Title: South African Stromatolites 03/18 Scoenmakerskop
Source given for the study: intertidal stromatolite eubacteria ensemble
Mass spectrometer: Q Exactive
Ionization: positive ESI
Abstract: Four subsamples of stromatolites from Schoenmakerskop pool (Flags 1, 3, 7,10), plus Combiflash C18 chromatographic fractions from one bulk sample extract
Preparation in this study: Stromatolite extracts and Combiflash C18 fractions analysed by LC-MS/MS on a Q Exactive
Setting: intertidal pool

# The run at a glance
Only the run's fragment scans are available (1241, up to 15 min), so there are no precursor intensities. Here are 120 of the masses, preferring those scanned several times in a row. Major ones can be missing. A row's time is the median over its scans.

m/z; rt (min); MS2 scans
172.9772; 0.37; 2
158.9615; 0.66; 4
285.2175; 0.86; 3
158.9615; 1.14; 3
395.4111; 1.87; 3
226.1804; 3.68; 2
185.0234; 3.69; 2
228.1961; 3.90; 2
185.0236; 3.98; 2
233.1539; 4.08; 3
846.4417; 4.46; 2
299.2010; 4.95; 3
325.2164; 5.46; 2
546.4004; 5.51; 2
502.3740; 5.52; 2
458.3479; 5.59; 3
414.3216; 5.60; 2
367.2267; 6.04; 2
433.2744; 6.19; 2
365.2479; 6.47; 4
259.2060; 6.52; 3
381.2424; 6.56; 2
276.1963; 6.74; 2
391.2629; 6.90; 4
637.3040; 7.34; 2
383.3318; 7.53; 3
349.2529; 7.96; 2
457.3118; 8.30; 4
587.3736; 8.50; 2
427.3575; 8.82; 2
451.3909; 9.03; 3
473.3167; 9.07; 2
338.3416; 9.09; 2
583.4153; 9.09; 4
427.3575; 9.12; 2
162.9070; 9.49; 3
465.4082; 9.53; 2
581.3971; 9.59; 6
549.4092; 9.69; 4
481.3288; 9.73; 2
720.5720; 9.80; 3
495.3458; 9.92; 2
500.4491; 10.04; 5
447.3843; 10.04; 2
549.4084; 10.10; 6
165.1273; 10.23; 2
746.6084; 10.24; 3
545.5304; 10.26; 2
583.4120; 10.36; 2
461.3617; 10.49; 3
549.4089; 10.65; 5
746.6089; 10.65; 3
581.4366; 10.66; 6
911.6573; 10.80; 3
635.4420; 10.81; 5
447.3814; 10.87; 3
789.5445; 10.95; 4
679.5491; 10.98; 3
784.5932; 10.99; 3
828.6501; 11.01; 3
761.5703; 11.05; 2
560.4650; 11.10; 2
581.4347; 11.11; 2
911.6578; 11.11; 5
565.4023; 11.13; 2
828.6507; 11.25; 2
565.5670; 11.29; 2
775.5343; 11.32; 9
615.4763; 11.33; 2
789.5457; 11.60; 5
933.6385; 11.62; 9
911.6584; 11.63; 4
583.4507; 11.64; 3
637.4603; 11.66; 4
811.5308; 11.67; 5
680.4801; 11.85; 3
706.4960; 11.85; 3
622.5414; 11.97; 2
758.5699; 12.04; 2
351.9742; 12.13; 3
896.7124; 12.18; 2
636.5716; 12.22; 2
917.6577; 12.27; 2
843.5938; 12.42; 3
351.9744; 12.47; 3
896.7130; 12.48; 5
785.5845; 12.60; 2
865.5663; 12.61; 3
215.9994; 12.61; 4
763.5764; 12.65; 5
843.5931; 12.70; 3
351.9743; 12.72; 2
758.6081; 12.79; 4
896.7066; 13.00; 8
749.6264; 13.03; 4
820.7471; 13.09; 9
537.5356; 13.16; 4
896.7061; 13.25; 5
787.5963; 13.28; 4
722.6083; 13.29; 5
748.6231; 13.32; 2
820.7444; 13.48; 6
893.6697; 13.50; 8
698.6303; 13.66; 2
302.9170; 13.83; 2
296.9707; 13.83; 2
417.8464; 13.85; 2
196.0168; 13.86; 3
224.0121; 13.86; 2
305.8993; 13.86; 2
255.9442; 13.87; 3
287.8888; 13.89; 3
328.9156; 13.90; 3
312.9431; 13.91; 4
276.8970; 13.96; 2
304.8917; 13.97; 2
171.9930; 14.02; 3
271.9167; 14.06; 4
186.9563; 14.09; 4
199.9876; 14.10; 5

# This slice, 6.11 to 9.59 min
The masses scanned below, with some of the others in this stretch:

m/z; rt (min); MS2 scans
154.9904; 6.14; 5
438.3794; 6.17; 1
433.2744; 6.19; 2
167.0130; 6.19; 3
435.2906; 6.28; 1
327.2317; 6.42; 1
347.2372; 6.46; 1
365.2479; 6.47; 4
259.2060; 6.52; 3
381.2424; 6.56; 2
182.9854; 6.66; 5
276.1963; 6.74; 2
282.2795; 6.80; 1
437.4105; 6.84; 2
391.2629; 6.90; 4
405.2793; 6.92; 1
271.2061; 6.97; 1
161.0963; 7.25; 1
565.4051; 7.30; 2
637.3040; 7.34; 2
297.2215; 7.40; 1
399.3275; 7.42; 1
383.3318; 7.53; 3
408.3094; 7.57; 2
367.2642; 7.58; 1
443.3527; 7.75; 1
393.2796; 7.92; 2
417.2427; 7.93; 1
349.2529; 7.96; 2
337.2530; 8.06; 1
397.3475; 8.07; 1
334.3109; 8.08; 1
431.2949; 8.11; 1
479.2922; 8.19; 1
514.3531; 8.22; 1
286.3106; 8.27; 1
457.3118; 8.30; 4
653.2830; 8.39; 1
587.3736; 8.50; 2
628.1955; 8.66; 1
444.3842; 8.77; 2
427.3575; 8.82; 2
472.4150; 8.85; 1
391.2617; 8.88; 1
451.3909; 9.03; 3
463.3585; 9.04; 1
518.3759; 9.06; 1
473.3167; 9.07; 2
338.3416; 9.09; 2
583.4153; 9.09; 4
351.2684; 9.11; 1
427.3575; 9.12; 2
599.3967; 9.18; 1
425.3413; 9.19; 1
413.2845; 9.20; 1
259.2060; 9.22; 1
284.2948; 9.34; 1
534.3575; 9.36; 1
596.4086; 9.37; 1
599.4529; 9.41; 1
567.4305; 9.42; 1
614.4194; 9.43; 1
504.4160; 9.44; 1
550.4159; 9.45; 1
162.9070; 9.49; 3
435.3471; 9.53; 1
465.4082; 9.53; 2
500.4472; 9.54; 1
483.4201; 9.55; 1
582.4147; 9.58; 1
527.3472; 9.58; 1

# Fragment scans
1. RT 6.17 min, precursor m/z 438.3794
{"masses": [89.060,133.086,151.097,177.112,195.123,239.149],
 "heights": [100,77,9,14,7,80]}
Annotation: C23H52NO6+; most likely C23H48O6 as [M+NH4]+. No structure assigned. (p = 0.89). Likely class: Organooxygen compounds.
Assigned peaks:
239.149 C10H23O6+
195.123 C8H19O5+
151.097 C6H15O4+
Possible structures for C23H48O6 [M+NH4]+ (probability):
2-[2-[2-[2-(2-tridecoxyethoxy)ethoxy]ethoxy]ethoxy]ethanol, CCCCCCCCCCCCCOCCOCCOCCOCCOCCO (0.20)
CCCCCCCCCCCC(C)OCCOCCOCCOCCOCCO (in silico) (0.11)
none of these (0.69)

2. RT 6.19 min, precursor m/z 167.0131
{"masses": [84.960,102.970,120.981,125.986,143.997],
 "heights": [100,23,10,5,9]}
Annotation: Reads as inorganic or metal-containing ion. (p = 0.80)

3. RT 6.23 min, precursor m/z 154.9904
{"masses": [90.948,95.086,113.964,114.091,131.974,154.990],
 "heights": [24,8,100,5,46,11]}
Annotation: Probably not a sample metabolite as such: iron adduct ion, FeC4H7N2O+. (p = 0.92)

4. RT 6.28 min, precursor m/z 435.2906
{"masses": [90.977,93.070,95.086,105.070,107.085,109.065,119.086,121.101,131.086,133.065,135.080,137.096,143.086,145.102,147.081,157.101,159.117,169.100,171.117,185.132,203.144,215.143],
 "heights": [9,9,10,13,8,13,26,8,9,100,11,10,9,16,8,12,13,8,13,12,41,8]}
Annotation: Ion formula probably C29H39O3+. (p = 0.53).
Assigned peaks:
215.143 C15H19O+
203.144 C14H19O+
185.132 C14H17+
171.117 C13H15+
169.100 C13H13+
159.117 C12H15+
157.101 C12H13+
147.081 C10H11O+
145.102 C11H13+
143.086 C11H11+
137.096 C9H13O+
135.080 C9H11O+
133.065 C9H9O+
131.086 C10H11+
121.101 C9H13+
119.086 C9H11+
109.065 C7H9O+
107.085 C8H11+
105.070 C8H9+
95.086 C7H11+
93.070 C7H9+

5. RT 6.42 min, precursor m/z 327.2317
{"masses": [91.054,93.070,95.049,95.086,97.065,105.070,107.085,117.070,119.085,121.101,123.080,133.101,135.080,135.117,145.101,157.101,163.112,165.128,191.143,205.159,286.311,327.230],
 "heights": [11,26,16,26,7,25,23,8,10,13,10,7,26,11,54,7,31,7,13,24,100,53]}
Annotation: C22H31O2+; most likely C22H30O2 as [M+H]+. No structure assigned. (p = 0.73).
Assigned peaks:
327.230 C22H31O2+ (precursor)
205.159 C14H21O+
191.143 C13H19O+
165.128 C11H17O+
163.112 C11H15O+
157.101 C12H13+
145.101 C11H13+
135.117 C10H15+
135.080 C9H11O+
133.101 C10H13+
123.080 C8H11O+
121.101 C9H13+
119.085 C9H11+
117.070 C9H9+
107.085 C8H11+
105.070 C8H9+
97.065 C6H9O+
95.086 C7H11+
95.049 C6H7O+
93.070 C7H9+
91.054 C7H7+

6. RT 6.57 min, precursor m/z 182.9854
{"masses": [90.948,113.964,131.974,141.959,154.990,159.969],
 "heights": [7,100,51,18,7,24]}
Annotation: Reads as inorganic or metal-containing ion. (p = 0.80)

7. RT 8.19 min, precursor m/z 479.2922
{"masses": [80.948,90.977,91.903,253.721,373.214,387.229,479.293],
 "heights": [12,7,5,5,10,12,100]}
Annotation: The ion is C32H40NaO2+. This ion alone may not settle the call.

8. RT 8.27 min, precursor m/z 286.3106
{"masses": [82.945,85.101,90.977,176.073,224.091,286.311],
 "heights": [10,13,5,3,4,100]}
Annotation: Ion formula probably C18H40NO+.

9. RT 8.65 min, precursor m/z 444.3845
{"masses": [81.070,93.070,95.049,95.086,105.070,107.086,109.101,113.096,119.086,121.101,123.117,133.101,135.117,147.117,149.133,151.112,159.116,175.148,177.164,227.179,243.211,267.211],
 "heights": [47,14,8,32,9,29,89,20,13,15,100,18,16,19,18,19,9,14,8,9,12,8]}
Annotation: The ion is C29H50NO2+. (p = 0.98). Likely class: Prenol lipids.
Assigned peaks:
243.211 C18H27+
227.179 C17H23+
177.164 C13H21+
175.148 C13H19+
159.116 C12H15+
151.112 C10H15O+
149.133 C11H17+
147.117 C11H15+
135.117 C10H15+
133.101 C10H13+
123.117 C9H15+
121.101 C9H13+
119.086 C9H11+
113.096 C7H13O+
109.101 C8H13+
107.086 C8H11+
105.070 C8H9+
95.086 C7H11+
95.049 C6H7O+
93.070 C7H9+
81.070 C6H9+

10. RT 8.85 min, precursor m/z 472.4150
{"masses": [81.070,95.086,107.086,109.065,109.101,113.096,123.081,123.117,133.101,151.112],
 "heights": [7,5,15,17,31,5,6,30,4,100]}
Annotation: Ranked ion formulas (unconfirmed): C31H54NO2+, score 0.89. The first would be C31H53NO2 as [M+H]+. Under C31H54NO2+: fragment formulas: 151.112 C10H15O+, 133.101 C10H13+, 123.117 C9H15+, 123.081 C8H11O+, 113.096 C7H13O+, 109.101 C8H13+, 109.065 C7H9O+, 107.086 C8H11+, 95.086 C7H11+, 81.070 C6H9+.

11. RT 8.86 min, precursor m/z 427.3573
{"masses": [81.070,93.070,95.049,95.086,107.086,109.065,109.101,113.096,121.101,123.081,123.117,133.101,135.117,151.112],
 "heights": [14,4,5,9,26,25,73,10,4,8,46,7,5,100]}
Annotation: The ion is C29H47O2+. (p = 0.99). Likely class: Prenol lipids.
Assigned peaks:
151.112 C10H15O+
135.117 C10H15+
133.101 C10H13+
123.117 C9H15+
123.081 C8H11O+
121.101 C9H13+
113.096 C7H13O+
109.101 C8H13+
109.065 C7H9O+
107.086 C8H11+
95.086 C7H11+
95.049 C6H7O+
93.070 C7H9+
81.070 C6H9+

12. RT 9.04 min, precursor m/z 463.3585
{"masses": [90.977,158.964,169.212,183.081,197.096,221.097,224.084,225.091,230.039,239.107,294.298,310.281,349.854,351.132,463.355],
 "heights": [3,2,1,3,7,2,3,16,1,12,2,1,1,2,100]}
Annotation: Ion formula probably C32H47O2+. (p = 0.65).
Assigned peaks:
463.355 C32H47O2+ (precursor)
239.107 C16H15O2+
225.091 C15H13O2+
224.084 C15H12O2+•
221.097 C16H13O+
197.096 C14H13O+
183.081 C13H11O+
Possible structures for C32H46O2 [M+H]+ (probability):
1-ethenyl-2,5-dioctoxy-4-(2-phenylethenyl)benzene, C=Cc1cc(OCCCCCCCC)c(C=Cc2ccccc2)cc1OCCCCCCCC (0.13)
2,6-dimethyl-9,10-bis(2-methylheptoxy)anthracene, CCCCCC(C)COc1c2ccc(C)cc2c(OCC(C)CCCCC)c2ccc(C)cc12 (0.05)
9,10-bis(2,3-dimethylhexoxy)-2,3-dimethylanthracene, CCCC(C)C(C)COc1c2ccccc2c(OCC(C)C(C)CCC)c2cc(C)c(C)cc12 (0.04)
9,10-bis(2-ethylhexoxy)-2,7-dimethylanthracene, CCCCC(CC)COc1c2ccc(C)cc2c(OCC(CC)CCCC)c2cc(C)ccc12 (0.04)
9,10-bis(2-ethylhexoxy)-2,3-dimethylanthracene, CCCCC(CC)COc1c2ccccc2c(OCC(CC)CCCC)c2cc(C)c(C)cc12 (0.03)
none of these (0.71)

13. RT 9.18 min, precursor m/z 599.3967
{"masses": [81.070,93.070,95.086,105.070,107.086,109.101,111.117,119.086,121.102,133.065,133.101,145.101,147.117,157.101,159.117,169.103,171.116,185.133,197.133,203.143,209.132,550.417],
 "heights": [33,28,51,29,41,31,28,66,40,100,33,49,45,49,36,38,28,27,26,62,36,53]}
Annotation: The ion is C36H55O7+. (p = 0.96).
Assigned peaks:
209.132 C16H17+
203.143 C14H19O+
197.133 C15H17+
185.133 C14H17+
171.116 C13H15+
159.117 C12H15+
157.101 C12H13+
147.117 C11H15+
145.101 C11H13+
133.101 C10H13+
133.065 C9H9O+
121.102 C9H13+
119.086 C9H11+
111.117 C8H15+
109.101 C8H13+
107.086 C8H11+
105.070 C8H9+
95.086 C7H11+
93.070 C7H9+
81.070 C6H9+

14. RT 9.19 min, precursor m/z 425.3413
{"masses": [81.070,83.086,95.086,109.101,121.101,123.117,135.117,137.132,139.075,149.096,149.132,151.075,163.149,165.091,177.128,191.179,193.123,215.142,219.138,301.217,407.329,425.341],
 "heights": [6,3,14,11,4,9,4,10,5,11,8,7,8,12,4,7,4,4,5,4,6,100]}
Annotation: C29H45O2+; most likely C29H44O2 as [M+H]+. No structure assigned. (p = 0.91).
Assigned peaks:
425.341 C29H45O2+ (precursor)
407.329 C29H43O+
301.217 C20H29O2+
219.138 C14H19O2+
215.142 C15H19O+
193.123 C12H17O2+
191.179 C14H23+
177.128 C12H17O+
165.091 C10H13O2+
163.149 C12H19+
151.075 C9H11O2+
149.132 C11H17+
149.096 C10H13O+
139.075 C8H11O2+
137.132 C10H17+
135.117 C10H15+
123.117 C9H15+
121.101 C9H13+
109.101 C8H13+
95.086 C7H11+
83.086 C6H11+
81.070 C6H9+
Possible structures for C29H44O2 [M+H]+ (probability):
CC(=O)C1=C2C3CCC4C5(C)CCCC(C)(C)C5CCC4(C)C3(C)CCC2(C)CC1=O (in silico) (0.13)
CC(C)C1=C2C3CCC4C(C)(CCC5C(C)(C)CCCC54C)C3CCC2(C=O)CC1=O (0.08)
CC1(C)CCCC2(C)C1CCC1(C)C2C(=O)C=C2C3CC(C=O)CCC3(C)CCC21C (0.07)
CC(C)=CCCC(C)C1CCC2C3CC=C4C(C)(C)C(=O)CC(=O)C4(C)C3CCC12C (0.06)
CC1C(=O)CC(=O)C2C1=CCC1C2(C)CCC2(C)C3CC(C)(C)CCC3(C)CCC12C (in silico) (0.03)
none of these (0.63)

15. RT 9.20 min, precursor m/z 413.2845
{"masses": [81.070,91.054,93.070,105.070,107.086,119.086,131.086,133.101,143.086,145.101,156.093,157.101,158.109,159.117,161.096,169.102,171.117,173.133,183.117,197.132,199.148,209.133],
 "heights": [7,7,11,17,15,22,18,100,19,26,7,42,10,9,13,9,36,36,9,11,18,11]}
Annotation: The ion is best explained as C30H37O+.
Assigned peaks:
209.133 C16H17+
199.148 C15H19+
197.132 C15H17+
183.117 C14H15+
173.133 C13H17+
171.117 C13H15+
169.102 C13H13+
161.096 C11H13O+
159.117 C12H15+
157.101 C12H13+
145.101 C11H13+
143.086 C11H11+
133.101 C10H13+
131.086 C10H11+
119.086 C9H11+
107.086 C8H11+
105.070 C8H9+
93.070 C7H9+
91.054 C7H7+
81.070 C6H9+

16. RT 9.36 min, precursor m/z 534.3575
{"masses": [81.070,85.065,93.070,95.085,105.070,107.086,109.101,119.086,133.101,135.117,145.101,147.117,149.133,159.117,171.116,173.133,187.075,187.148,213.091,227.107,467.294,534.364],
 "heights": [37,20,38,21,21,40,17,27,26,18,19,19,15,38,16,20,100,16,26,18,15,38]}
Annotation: Ranked ion formulas (unconfirmed): C34H48NO4+, score 0.70; C27H53NO7P+, score 0.13. Under C34H48NO4+: assigned ions: 467.294 C33H39O2+, 227.107 C15H15O2+, 213.091 C14H13O2+, 187.148 C14H19+, 187.075 C12H11O2+, 173.133 C13H17+, 171.116 C13H15+, 159.117 C12H15+, 149.133 C11H17+, 147.117 C11H15+, 145.101 C11H13+, 135.117 C10H15+, 133.101 C10H13+, 119.086 C9H11+, 109.101 C8H13+, 107.086 C8H11+, 105.070 C8H9+, 95.085 C7H11+, 93.070 C7H9+, 85.065 C5H9O+, 81.070 C6H9+.

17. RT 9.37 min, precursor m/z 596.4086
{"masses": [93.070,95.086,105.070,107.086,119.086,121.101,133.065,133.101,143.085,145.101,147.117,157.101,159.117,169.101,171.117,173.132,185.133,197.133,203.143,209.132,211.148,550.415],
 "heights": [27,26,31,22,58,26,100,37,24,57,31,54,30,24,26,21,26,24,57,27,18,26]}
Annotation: Ranked ion formulas (unconfirmed): C33H59NO6P+, score 0.73. The first would be C33H58NO6P as [M+H]+. Under C33H59NO6P+: assigned ions: 211.148 C16H19+, 209.132 C16H17+, 203.143 C14H19O+, 197.133 C15H17+, 185.133 C14H17+, 173.132 C13H17+, 171.117 C13H15+, 169.101 C13H13+, 159.117 C12H15+, 157.101 C12H13+, 147.117 C11H15+, 145.101 C11H13+, 143.085 C11H11+, 133.101 C10H13+, 133.065 C9H9O+, 121.101 C9H13+, 119.086 C9H11+, 107.086 C8H11+, 105.070 C8H9+, 95.086 C7H11+, 93.070 C7H9+.

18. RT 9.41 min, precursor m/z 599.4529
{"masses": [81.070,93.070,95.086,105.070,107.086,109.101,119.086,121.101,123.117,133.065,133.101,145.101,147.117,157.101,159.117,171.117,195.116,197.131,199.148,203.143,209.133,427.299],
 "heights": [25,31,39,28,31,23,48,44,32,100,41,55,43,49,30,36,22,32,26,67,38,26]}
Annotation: Ranked ion formulas (unconfirmed): C34H63O8+, score 0.87; C35H59N4O4+, score 0.09. The first would be C34H62O8 as [M+H]+. Under C34H63O8+: fragment formulas: 209.133 C16H17+, 203.143 C14H19O+, 199.148 C15H19+, 195.116 C15H15+, 171.117 C13H15+, 159.117 C12H15+, 157.101 C12H13+, 147.117 C11H15+, 145.101 C11H13+, 133.101 C10H13+, 133.065 C9H9O+, 123.117 C9H15+, 121.101 C9H13+, 119.086 C9H11+, 109.101 C8H13+, 107.086 C8H11+, 105.070 C8H9+, 95.086 C7H11+, 93.070 C7H9+, 81.070 C6H9+.

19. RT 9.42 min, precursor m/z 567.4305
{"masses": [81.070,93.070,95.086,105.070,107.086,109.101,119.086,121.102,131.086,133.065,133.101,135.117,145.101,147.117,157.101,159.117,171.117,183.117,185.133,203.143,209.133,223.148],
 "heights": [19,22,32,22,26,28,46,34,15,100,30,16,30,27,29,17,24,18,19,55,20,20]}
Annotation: By mass alone: 171.117 C13H15+, 159.117 C12H15+, 157.101 C12H13+, 147.117 C11H15+, 145.101 C11H13+, 135.117 C10H15+, 133.101 C10H13+, 131.086 C10H11+, 121.102 C9H13+, 119.086 C9H11+, 109.101 C8H13+, 107.086 C8H11+, 105.070 C8H9+, 95.086 C7H11+, 93.070 C7H9+, 81.070 C6H9+. Ranked ion formulas (unconfirmed): C39H55N2O+, score 0.20.

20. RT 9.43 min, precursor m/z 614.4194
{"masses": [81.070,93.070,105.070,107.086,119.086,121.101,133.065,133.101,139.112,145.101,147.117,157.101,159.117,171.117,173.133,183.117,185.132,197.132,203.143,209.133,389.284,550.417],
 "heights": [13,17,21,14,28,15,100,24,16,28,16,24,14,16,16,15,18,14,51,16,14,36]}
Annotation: By mass alone: 173.133 C13H17+, 171.117 C13H15+, 159.117 C12H15+, 157.101 C12H13+, 147.117 C11H15+, 145.101 C11H13+, 139.112 C9H15O+, 133.101 C10H13+, 121.101 C9H13+, 119.086 C9H11+, 107.086 C8H11+, 105.070 C8H9+, 93.070 C7H9+, 81.070 C6H9+. Ranked ion formulas (unconfirmed): C33H61NO7P+, score 0.49.

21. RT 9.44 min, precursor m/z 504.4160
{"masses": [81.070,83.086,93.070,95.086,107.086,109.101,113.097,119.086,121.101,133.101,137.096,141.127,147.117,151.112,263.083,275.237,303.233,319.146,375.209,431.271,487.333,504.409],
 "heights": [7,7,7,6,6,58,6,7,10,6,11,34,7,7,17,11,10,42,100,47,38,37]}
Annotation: By mass alone: 151.112 C10H15O+, 147.117 C11H15+, 141.127 C9H17O+, 137.096 C9H13O+, 133.101 C10H13+, 121.101 C9H13+, 119.086 C9H11+, 113.097 C7H13O+, 109.101 C8H13+, 107.086 C8H11+, 95.086 C7H11+, 93.070 C7H9+, 83.086 C6H11+, 81.070 C6H9+.

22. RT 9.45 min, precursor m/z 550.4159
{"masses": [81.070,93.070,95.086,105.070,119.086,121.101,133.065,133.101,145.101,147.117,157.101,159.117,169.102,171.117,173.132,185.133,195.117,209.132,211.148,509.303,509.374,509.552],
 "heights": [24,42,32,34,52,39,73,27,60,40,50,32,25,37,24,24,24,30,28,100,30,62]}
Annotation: By mass alone: 173.132 C13H17+, 171.117 C13H15+, 169.102 C13H13+, 159.117 C12H15+, 157.101 C12H13+, 147.117 C11H15+, 145.101 C11H13+, 133.101 C10H13+, 121.101 C9H13+, 119.086 C9H11+, 105.070 C8H9+, 95.086 C7H11+, 93.070 C7H9+, 81.070 C6H9+.

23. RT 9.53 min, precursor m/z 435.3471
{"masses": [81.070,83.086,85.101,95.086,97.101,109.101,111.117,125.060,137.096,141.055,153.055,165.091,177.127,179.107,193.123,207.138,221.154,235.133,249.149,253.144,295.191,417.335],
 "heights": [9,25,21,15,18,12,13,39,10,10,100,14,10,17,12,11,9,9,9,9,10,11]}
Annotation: The ion is C27H47O4+. (p = 0.92).
Assigned peaks:
295.191 C17H27O4+
253.144 C14H21O4+
249.149 C15H21O3+
235.133 C14H19O3+
221.154 C14H21O2+
207.138 C13H19O2+
193.123 C12H17O2+
179.107 C11H15O2+
177.127 C12H17O+
165.091 C10H13O2+
153.055 C8H9O3+
141.055 C7H9O3+
137.096 C9H13O+
125.060 C7H9O2+
111.117 C8H15+
109.101 C8H13+
97.101 C7H13+
95.086 C7H11+
85.101 C6H13+
83.086 C6H11+
81.070 C6H9+

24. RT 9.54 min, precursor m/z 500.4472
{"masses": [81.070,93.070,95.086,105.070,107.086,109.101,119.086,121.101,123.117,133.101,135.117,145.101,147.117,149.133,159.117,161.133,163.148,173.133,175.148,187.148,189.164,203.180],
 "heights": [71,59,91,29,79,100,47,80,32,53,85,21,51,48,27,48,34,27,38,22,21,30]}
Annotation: The ion is C33H58NO2+. (p = 0.97). Likely class: Prenol lipids.
Assigned peaks:
203.180 C15H23+
189.164 C14H21+
187.148 C14H19+
175.148 C13H19+
173.133 C13H17+
163.148 C12H19+
161.133 C12H17+
159.117 C12H15+
149.133 C11H17+
147.117 C11H15+
145.101 C11H13+
135.117 C10H15+
133.101 C10H13+
123.117 C9H15+
121.101 C9H13+
119.086 C9H11+
109.101 C8H13+
107.086 C8H11+
105.070 C8H9+
95.086 C7H11+
93.070 C7H9+
81.070 C6H9+

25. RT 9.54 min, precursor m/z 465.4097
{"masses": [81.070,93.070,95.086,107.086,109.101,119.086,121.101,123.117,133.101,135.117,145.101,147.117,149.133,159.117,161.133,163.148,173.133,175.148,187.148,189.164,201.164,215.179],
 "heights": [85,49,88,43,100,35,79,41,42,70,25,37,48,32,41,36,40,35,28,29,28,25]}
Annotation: The ion is C33H53O+. This ion alone may not settle the call. (p = 0.94).
Assigned peaks:
215.179 C16H23+
201.164 C15H21+
189.164 C14H21+
187.148 C14H19+
175.148 C13H19+
173.133 C13H17+
163.148 C12H19+
161.133 C12H17+
159.117 C12H15+
149.133 C11H17+
147.117 C11H15+
145.101 C11H13+
135.117 C10H15+
133.101 C10H13+
123.117 C9H15+
121.101 C9H13+
119.086 C9H11+
109.101 C8H13+
107.086 C8H11+
95.086 C7H11+
93.070 C7H9+
81.070 C6H9+

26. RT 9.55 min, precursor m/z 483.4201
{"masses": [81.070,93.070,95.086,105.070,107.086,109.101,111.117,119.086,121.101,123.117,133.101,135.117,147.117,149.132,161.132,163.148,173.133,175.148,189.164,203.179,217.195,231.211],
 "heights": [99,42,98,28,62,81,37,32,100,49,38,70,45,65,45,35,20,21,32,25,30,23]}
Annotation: Level 3: related to the [M+H]+ ion of 17(21)-Hopen-6-one, CC(C)C1=C2CCC3(C)C(CCC4C5(C)CCCC(C)(C)C5C(=O)CC43C)C2(C)CC1, with +C3H6O (+58.0419 Da). (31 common, 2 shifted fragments) Formula C33H54O2, [M+H]+. The link is tentative.
Assigned peaks:
217.195 C16H25+
203.179 C15H23+
189.164 C14H21+
175.148 C13H19+
173.133 C13H17+
163.148 C12H19+
161.132 C12H17+
149.132 C11H17+
147.117 C11H15+
135.117 C10H15+
133.101 C10H13+
123.117 C9H15+
121.101 C9H13+
119.086 C9H11+
111.117 C8H15+
109.101 C8H13+
107.086 C8H11+
105.070 C8H9+
95.086 C7H11+
93.070 C7H9+
81.070 C6H9+

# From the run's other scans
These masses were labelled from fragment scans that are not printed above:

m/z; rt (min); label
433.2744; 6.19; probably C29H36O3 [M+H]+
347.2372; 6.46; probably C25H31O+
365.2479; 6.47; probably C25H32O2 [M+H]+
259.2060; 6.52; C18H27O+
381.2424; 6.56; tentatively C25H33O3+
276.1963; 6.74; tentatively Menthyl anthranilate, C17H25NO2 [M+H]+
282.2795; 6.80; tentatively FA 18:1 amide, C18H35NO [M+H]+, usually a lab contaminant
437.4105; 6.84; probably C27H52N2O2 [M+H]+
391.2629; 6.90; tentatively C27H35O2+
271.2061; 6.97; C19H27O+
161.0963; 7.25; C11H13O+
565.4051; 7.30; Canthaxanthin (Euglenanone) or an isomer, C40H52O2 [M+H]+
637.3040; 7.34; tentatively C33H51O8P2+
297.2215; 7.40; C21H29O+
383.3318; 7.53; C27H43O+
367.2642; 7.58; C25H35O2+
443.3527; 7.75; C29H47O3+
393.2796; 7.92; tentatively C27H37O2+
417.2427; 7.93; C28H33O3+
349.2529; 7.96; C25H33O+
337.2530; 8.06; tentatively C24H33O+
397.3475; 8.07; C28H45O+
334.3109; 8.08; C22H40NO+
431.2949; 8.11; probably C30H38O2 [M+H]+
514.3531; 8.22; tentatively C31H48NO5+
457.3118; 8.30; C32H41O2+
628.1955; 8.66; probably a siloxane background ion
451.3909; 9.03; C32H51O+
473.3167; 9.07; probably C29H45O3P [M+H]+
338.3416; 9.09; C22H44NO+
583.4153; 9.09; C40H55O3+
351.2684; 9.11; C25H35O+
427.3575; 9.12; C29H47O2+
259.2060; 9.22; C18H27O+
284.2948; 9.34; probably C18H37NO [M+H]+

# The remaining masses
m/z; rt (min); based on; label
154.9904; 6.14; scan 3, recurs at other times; probably an iron adduct ion (perhaps background, or a peak's tail)
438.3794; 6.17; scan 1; probably C23H48O6 [M+NH4]+
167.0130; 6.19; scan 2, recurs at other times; probably an inorganic or metal-containing ion (perhaps background, or a peak's tail)
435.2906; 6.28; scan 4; tentatively C29H39O3+
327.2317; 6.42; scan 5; probably C22H30O2 [M+H]+
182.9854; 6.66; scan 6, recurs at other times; probably an inorganic or metal-containing ion (perhaps background, or a peak's tail)
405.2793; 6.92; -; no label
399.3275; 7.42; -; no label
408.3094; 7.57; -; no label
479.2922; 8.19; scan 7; probably C32H40NaO2+
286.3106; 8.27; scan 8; tentatively C18H40NO+
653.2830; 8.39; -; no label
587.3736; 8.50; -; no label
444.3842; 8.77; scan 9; C29H50NO2+
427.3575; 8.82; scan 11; C29H47O2+
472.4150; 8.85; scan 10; no label
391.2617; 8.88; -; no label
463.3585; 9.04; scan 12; tentatively C32H47O2+
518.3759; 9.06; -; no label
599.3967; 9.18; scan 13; C36H55O7+
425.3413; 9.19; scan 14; probably C29H44O2 [M+H]+
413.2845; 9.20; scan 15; C30H37O+
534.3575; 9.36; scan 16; no label
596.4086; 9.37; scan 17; no label
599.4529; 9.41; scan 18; no label
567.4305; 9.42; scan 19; no label
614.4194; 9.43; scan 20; no label
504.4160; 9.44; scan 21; no label
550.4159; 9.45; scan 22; no label
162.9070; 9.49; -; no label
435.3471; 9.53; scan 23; C27H47O4+
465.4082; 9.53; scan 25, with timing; probably [M+H-H2O]+ of the molecule that gives 483.4201 (C33H54O2)
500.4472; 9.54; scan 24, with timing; probably [M+NH4]+ of the molecule that gives 483.4201 (C33H54O2)
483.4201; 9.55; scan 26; probably C33H54O2 [M+H]+
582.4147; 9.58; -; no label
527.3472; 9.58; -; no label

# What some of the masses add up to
- At 9.55 min, 3 masses probably come from one molecule, C33H54O2: 483.4201 [M+H]+, 500.4472 [M+NH4]+ and 465.4082 [M+H-H2O]+.